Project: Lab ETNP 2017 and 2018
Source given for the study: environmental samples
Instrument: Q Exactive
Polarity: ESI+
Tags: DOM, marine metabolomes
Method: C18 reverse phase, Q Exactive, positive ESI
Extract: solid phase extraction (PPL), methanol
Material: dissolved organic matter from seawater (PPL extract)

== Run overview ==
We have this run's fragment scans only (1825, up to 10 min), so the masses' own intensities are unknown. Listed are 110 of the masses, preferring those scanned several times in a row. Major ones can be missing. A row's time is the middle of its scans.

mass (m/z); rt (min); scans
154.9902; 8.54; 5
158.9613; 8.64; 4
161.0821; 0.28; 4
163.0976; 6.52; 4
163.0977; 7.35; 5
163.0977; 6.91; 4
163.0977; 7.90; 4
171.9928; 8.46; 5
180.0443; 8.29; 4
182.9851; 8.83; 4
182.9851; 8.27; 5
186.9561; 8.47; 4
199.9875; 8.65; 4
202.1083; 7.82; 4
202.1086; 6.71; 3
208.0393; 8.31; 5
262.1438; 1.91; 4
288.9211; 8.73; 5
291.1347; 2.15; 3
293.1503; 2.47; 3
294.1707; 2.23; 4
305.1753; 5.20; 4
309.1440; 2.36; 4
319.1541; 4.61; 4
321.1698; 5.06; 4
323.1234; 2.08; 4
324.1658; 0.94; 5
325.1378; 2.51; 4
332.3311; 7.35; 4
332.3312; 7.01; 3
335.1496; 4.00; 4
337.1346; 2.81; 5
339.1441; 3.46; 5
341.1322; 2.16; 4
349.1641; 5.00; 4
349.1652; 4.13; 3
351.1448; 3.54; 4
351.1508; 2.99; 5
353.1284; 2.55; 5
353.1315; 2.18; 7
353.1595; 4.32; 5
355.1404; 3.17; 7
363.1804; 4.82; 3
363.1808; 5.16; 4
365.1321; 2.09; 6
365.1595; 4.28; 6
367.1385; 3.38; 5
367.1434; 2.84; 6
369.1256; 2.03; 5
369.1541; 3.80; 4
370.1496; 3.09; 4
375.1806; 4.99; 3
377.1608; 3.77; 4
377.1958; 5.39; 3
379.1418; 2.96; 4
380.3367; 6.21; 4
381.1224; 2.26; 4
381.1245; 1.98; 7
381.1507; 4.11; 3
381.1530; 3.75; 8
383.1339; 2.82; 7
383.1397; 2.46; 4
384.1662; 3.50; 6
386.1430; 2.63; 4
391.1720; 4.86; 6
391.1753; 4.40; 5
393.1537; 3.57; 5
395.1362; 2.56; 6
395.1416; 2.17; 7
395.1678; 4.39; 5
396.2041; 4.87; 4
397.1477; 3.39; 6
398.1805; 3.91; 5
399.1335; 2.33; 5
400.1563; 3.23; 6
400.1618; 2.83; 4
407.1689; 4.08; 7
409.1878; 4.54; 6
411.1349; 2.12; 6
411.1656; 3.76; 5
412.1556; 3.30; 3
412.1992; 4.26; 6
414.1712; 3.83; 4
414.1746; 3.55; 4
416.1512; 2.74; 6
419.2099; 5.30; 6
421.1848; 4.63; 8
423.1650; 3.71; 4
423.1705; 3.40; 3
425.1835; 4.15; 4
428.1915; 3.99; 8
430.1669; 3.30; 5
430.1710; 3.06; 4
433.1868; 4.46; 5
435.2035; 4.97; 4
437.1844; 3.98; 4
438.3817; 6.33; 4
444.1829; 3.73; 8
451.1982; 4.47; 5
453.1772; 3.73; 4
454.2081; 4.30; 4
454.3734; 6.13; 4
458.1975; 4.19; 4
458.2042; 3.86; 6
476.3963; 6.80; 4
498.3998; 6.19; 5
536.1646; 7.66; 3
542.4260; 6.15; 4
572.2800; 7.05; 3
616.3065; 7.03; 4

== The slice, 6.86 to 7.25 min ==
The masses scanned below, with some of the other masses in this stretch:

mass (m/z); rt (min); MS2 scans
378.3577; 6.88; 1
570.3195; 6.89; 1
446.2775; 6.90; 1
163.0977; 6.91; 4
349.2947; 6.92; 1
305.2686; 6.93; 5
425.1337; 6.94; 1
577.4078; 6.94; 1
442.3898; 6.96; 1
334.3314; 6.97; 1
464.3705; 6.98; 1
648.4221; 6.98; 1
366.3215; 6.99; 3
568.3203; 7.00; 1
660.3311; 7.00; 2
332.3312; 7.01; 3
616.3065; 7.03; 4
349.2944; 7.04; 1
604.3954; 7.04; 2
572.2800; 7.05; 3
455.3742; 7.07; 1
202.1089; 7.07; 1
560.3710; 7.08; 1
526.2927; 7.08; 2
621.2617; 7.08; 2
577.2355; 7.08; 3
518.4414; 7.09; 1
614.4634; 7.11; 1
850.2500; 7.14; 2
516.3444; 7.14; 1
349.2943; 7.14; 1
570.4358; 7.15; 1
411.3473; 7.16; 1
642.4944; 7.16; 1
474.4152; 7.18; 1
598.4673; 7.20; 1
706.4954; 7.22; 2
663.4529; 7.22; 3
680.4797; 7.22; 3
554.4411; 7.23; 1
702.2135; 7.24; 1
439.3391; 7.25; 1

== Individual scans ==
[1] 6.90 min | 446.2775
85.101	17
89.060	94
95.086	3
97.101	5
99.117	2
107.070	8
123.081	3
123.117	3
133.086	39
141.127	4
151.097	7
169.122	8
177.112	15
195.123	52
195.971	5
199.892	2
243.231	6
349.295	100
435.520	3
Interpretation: [M+NH4]+ of C19H40O8S; a weak lead is CCCCCCCCCCCOCCOCCOCCOCCOS(=O)(=O)O or something close to it. Class: Organic sulfuric acids and derivatives.
Assigned peaks:
- 85.101: C6H13+
- 89.060: C4H9O2+
- 97.101: C7H13+
- 107.070: C4H11O3+
- 133.086: C6H13O3+
- 151.097: C6H15O4+
- 169.122: C10H17O2+
- 177.112: C8H17O4+
- 195.123: C8H19O5+
- 349.295: C19H41O5+

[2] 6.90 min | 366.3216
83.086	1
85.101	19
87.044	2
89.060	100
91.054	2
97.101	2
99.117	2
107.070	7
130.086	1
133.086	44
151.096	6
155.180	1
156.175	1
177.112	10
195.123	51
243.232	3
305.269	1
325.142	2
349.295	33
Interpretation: Likely formula C19H40O5 ([M+NH4]+, ion C19H44NO5+). Class: Organooxygen compounds.
Assigned peaks:
- 85.101: C6H13+
- 107.070: C4H11O3+
- 151.096: C6H15O4+
- 195.123: C8H19O5+
- 349.295: C19H41O5+
Candidates for C19H40O5 [M+NH4]+, with the chance of each:
- 2-[2-[2-(2-undecoxyethoxy)ethoxy]ethoxy]ethanol, CCCCCCCCCCCOCCOCCOCCOCCO, p=49%
- other, p=51%

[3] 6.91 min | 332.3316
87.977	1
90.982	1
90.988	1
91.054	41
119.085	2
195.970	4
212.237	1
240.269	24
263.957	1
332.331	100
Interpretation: [M]+ of C23H42N: Benzyl-dimethyl-tetradecylammonium, CCCCCCCCCCCCCC[N+](C)(C)Cc1ccccc1, or an isomer much like it. Class: Benzene and substituted derivatives.
Assigned peaks:
- 91.054: C7H7+
- 119.085: C9H11+
- 240.269: C16H34N+
- 332.331: precursor

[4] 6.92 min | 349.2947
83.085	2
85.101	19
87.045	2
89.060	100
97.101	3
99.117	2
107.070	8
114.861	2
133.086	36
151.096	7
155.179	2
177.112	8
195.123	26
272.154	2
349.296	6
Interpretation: The ion is C19H41O5+. Class: Organooxygen compounds.
Assigned peaks:
- 85.101: C6H13+
- 107.070: C4H11O3+
- 151.096: C6H15O4+
- 195.123: C8H19O5+
- 349.296: precursor

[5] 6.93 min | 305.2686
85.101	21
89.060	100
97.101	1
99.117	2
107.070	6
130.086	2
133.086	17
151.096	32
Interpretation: The ion is C17H37O4+. Class: Organooxygen compounds.
Assigned peaks:
- 85.101: C6H13+
- 107.070: C4H11O3+
- 151.096: C6H15O4+

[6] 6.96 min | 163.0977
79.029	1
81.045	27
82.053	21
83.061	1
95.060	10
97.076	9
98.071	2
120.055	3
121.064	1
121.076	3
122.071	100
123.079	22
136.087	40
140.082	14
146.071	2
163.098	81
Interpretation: The ion is C8H11N4+.
Assigned peaks:
- 81.045: C4H5N2+
- 95.060: C5H7N2+
- 97.076: C5H9N2+
- 122.071: C6H8N3+
- 123.079: C6H9N3+•
- 136.087: C7H10N3+
- 163.098: precursor

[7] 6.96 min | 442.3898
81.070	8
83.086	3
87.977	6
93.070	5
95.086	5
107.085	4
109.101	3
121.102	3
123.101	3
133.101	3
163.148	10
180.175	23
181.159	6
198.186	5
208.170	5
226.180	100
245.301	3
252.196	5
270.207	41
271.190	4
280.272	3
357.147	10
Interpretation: Likely formula C26H51NO4 ([M+H]+, ion C26H52NO4+).
Assigned peaks:
- 81.070: C6H9+
- 93.070: C7H9+
- 95.086: C7H11+
- 107.085: C8H11+
- 163.148: C12H19+
- 180.175: C12H22N+
- 181.159: C12H21O+
- 198.186: C12H24NO+
- 208.170: C13H22NO+
- 226.180: C13H24NO2+
- 270.207: C15H28NO3+

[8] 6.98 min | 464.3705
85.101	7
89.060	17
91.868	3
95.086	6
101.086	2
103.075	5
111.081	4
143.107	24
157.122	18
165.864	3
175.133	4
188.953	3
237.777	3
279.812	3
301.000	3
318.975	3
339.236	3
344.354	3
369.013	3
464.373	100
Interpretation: Appears at about the same time as scan 7, and together they fit one molecule, C26H51NO4, as [M+H]+ there and [M+Na]+ here. So this ion is probably C26H51NNaO4+.
Assigned peaks:
- 85.101: C6H13+
- 95.086: C7H11+
- 103.075: C5H11O2+
- 111.081: C7H11O+
- 143.107: C8H15O2+
- 157.122: C9H17O2+
- 175.133: C9H19O3+
- 464.373: precursor

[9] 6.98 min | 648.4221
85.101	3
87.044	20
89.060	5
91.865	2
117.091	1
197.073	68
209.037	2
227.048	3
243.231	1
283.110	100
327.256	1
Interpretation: Ranked ion formulas (unconfirmed): C33H63NO9P+, score 0.68. If right, neutral C33H62NO9P, [M+H]+. If C33H63NO9P+: assigned product ions: 283.110 C14H20O4P+, 87.044 C4H7O2+.

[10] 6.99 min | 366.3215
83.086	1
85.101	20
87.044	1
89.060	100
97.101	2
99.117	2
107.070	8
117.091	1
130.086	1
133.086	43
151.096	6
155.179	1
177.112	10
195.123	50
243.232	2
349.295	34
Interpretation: Likely formula C19H40O5 ([M+NH4]+, ion C19H44NO5+). Class: Organooxygen compounds.
Assigned peaks:
- 85.101: C6H13+
- 107.070: C4H11O3+
- 151.096: C6H15O4+
- 195.123: C8H19O5+
- 349.295: C19H41O5+
Candidates for C19H40O5 [M+NH4]+, with the chance of each:
- 2-[2-[2-(2-undecoxyethoxy)ethoxy]ethoxy]ethanol, CCCCCCCCCCCOCCOCCOCCOCCO, p=49%
- other, p=51%

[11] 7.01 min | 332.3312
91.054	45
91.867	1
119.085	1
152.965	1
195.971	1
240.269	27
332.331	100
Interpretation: [M]+ of C23H42N: Benzyl-dimethyl-tetradecylammonium, CCCCCCCCCCCCCC[N+](C)(C)Cc1ccccc1, or an isomer much like it. Class: Benzene and substituted derivatives.
Assigned peaks:
- 91.054: C7H7+
- 240.269: C16H34N+
- 332.331: precursor

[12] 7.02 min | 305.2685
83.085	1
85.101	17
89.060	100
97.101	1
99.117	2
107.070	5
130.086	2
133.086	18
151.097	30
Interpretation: The ion is C17H37O4+. Class: Organooxygen compounds.
Assigned peaks:
- 85.101: C6H13+
- 107.070: C4H11O3+
- 151.097: C6H15O4+

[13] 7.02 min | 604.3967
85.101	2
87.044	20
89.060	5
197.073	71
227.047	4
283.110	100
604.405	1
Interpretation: Ranked ion formulas (unconfirmed): C31H59NO8P+, score 0.72. If right, neutral C31H58NO8P, [M+H]+. If C31H59NO8P+: fragment formulas: 283.110 C14H20O4P+, 227.047 C10H12O4P+, 87.044 C4H7O2+.

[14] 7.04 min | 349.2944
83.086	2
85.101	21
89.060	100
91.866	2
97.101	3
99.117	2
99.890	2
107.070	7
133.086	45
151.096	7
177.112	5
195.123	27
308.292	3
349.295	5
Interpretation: The ion is C19H41O5+. Class: Organooxygen compounds.
Assigned peaks:
- 85.101: C6H13+
- 107.070: C4H11O3+
- 151.096: C6H15O4+
- 195.123: C8H19O5+
- 349.295: precursor

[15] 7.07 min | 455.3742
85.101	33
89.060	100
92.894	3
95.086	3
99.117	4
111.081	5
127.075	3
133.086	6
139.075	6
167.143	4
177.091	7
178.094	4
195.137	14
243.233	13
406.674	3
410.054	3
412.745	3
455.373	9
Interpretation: Ranked ion formulas (unconfirmed): C27H51O5+, score 0.51. If right, neutral C27H50O5, [M+H]+. If C27H51O5+: peaks explained: 195.137 C12H19O2+, 177.091 C11H13O2+, 139.075 C8H11O2+, 111.081 C7H11O+, 99.117 C7H15+, 85.101 C6H13+.

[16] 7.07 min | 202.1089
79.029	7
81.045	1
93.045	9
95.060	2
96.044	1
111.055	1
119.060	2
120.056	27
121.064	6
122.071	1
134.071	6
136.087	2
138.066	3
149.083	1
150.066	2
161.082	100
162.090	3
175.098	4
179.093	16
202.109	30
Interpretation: The ion is C10H12N5+.
Assigned peaks:
- 79.029: C4H3N2+
- 93.045: C5H5N2+
- 120.056: C6H6N3+
- 134.071: C7H8N3+
- 161.082: C8H9N4+
- 202.109: precursor

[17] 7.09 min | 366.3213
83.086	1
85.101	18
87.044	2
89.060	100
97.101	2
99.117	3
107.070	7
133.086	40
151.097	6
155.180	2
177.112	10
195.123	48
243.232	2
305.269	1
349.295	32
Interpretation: Likely formula C19H40O5 ([M+NH4]+, ion C19H44NO5+). Class: Organooxygen compounds.
Assigned peaks:
- 85.101: C6H13+
- 107.070: C4H11O3+
- 151.097: C6H15O4+
- 195.123: C8H19O5+
- 349.295: C19H41O5+
Candidates for C19H40O5 [M+NH4]+, with the chance of each:
- 2-[2-[2-(2-undecoxyethoxy)ethoxy]ethoxy]ethanol, CCCCCCCCCCCOCCOCCOCCOCCO, p=49%
- other, p=51%

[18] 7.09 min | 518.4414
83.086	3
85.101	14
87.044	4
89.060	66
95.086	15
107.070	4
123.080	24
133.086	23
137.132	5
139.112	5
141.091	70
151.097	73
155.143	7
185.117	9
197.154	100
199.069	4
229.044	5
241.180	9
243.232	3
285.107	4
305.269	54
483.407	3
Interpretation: Likely formula C29H56O6 ([M+NH4]+, ion C29H60NO6+).
Assigned peaks:
- 85.101: C6H13+
- 95.086: C7H11+
- 107.070: C4H11O3+
- 123.080: C8H11O+
- 137.132: C10H17+
- 139.112: C9H15O+
- 141.091: C8H13O2+
- 151.097: C6H15O4+
- 155.143: C10H19O+
- 185.117: C10H17O3+
- 197.154: C12H21O2+
- 241.180: C14H25O3+
- 305.269: C17H37O4+

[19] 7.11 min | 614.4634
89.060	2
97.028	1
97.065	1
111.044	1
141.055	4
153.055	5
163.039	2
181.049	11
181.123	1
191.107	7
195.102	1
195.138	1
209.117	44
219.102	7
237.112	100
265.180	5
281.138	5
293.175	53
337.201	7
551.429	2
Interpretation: Likely formula C34H60O8 ([M+NH4]+, ion C34H64NO8+).
Assigned peaks:
- 141.055: C7H9O3+
- 153.055: C8H9O3+
- 181.049: C9H9O4+
- 191.107: C12H15O2+
- 209.117: C12H17O3+
- 219.102: C13H15O3+
- 237.112: C13H17O4+
- 265.180: C16H25O3+
- 281.138: C15H21O5+
- 293.175: C17H25O4+
- 337.201: C19H29O5+

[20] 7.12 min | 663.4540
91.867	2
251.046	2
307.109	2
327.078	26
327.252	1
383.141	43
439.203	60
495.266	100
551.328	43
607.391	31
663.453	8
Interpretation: Tris(2,4-di-tert-butylphenyl)phosphate, C42H63O4P, [M+H]+, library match (level 2). SMILES CC(C)(C)c1ccc(OP(=O)(Oc2ccc(C(C)(C)C)cc2C(C)(C)C)Oc2ccc(C(C)(C)C)cc2C(C)(C)C)c(C(C)(C)C)c1. (Organic acids and derivatives > Organic phosphoric acids and derivatives).
Assigned peaks:
- 383.141: C22H24O4P+
- 439.203: C26H32O4P+
- 495.266: C30H40O4P+
- 551.328: C34H48O4P+
- 607.391: C38H56O4P+
- 663.453: precursor

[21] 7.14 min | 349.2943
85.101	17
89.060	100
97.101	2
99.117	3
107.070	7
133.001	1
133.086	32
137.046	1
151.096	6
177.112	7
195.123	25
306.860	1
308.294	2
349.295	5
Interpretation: The ion is C19H41O5+. Class: Organooxygen compounds.
Assigned peaks:
- 85.101: C6H13+
- 107.070: C4H11O3+
- 151.096: C6H15O4+
- 195.123: C8H19O5+
- 349.295: precursor

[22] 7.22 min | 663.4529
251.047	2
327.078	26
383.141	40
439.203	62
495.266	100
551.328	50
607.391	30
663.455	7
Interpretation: C42H63O4P, seen as [M+H]+. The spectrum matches Tris(2,4-di-tert-butylphenyl)phosphate, c1c(C(C)(C)C)ccc(OP(=O)(Oc2ccc(C(C)(C)C)cc2C(C)(C)C)Oc2ccc(C(C)(C)C)cc2C(C)(C)C)c1C(C)(C)C (MSI level 2). Class: Organic acids and derivatives > Organic phosphoric acids and derivatives.
Assigned peaks:
- 383.141: C22H24O4P+
- 439.203: C26H32O4P+
- 495.266: C30H40O4P+
- 551.328: C34H48O4P+
- 607.391: C38H56O4P+
- 663.455: precursor

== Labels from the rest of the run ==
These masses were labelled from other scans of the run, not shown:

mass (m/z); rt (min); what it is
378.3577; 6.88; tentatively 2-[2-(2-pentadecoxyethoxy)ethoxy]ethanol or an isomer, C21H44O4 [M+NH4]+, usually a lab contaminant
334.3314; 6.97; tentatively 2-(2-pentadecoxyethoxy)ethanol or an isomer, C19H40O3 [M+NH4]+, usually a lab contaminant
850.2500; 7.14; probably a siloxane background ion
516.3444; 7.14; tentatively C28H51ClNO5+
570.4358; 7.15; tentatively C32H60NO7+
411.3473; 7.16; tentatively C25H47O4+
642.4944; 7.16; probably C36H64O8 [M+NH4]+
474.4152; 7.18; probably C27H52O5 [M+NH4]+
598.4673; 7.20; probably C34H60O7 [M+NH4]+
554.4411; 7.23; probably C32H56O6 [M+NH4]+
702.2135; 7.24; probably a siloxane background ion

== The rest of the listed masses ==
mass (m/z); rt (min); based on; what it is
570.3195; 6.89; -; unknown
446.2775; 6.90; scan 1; tentatively CCCCCCCCCCCOCCOCCOCCOCCOS(=O)(=O)O or an isomer, C19H40O8S [M+NH4]+, usually a lab contaminant
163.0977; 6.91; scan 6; C8H11N4+
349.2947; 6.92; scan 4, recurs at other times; C19H41O5+ (perhaps background, or a peak's tail)
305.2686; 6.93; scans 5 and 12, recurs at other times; C17H37O4+ (perhaps background, or a peak's tail)
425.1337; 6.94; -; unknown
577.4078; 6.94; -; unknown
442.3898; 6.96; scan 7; probably C26H51NO4 [M+H]+
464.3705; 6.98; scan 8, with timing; probably [M+Na]+ of the molecule that gives 442.3898 (C26H51NO4)
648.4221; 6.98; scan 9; unknown
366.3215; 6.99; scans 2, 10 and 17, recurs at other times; probably C19H40O5 [M+NH4]+ (perhaps background, or a peak's tail)
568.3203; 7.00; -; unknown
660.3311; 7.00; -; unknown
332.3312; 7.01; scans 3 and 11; Benzyl-dimethyl-tetradecylammonium or an isomer, C23H42N [M]+, usually a lab contaminant
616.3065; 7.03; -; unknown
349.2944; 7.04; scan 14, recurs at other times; C19H41O5+ (perhaps background, or a peak's tail)
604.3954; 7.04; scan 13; unknown
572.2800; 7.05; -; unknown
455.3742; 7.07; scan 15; unknown
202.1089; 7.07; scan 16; C10H12N5+
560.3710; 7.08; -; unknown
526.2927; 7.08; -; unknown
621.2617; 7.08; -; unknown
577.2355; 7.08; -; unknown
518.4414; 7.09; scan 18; probably C29H56O6 [M+NH4]+
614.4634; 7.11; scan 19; probably C34H60O8 [M+NH4]+
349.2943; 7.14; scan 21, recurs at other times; C19H41O5+ (perhaps background, or a peak's tail)
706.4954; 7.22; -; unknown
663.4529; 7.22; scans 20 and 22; putatively Tris(2,4-di-tert-butylphenyl)phosphate, C42H63O4P [M+H]+, usually a lab contaminant
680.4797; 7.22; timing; probably [M+NH4]+ of the molecule that gives 663.4529 (putatively Tris(2,4-di-tert-butylphenyl)phosphate), usually a lab contaminant
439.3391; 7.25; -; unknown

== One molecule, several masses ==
- At 6.96 min, 2 masses probably come from one molecule, C26H51NO4: 442.3898 [M+H]+ and 464.3705 [M+Na]+.
- At 7.22 min, 2 masses probably come from one molecule, putatively Tris(2,4-di-tert-butylphenyl)phosphate (C42H63O4P), usually a lab contaminant: 663.4529 [M+H]+ and 680.4797 [M+NH4]+.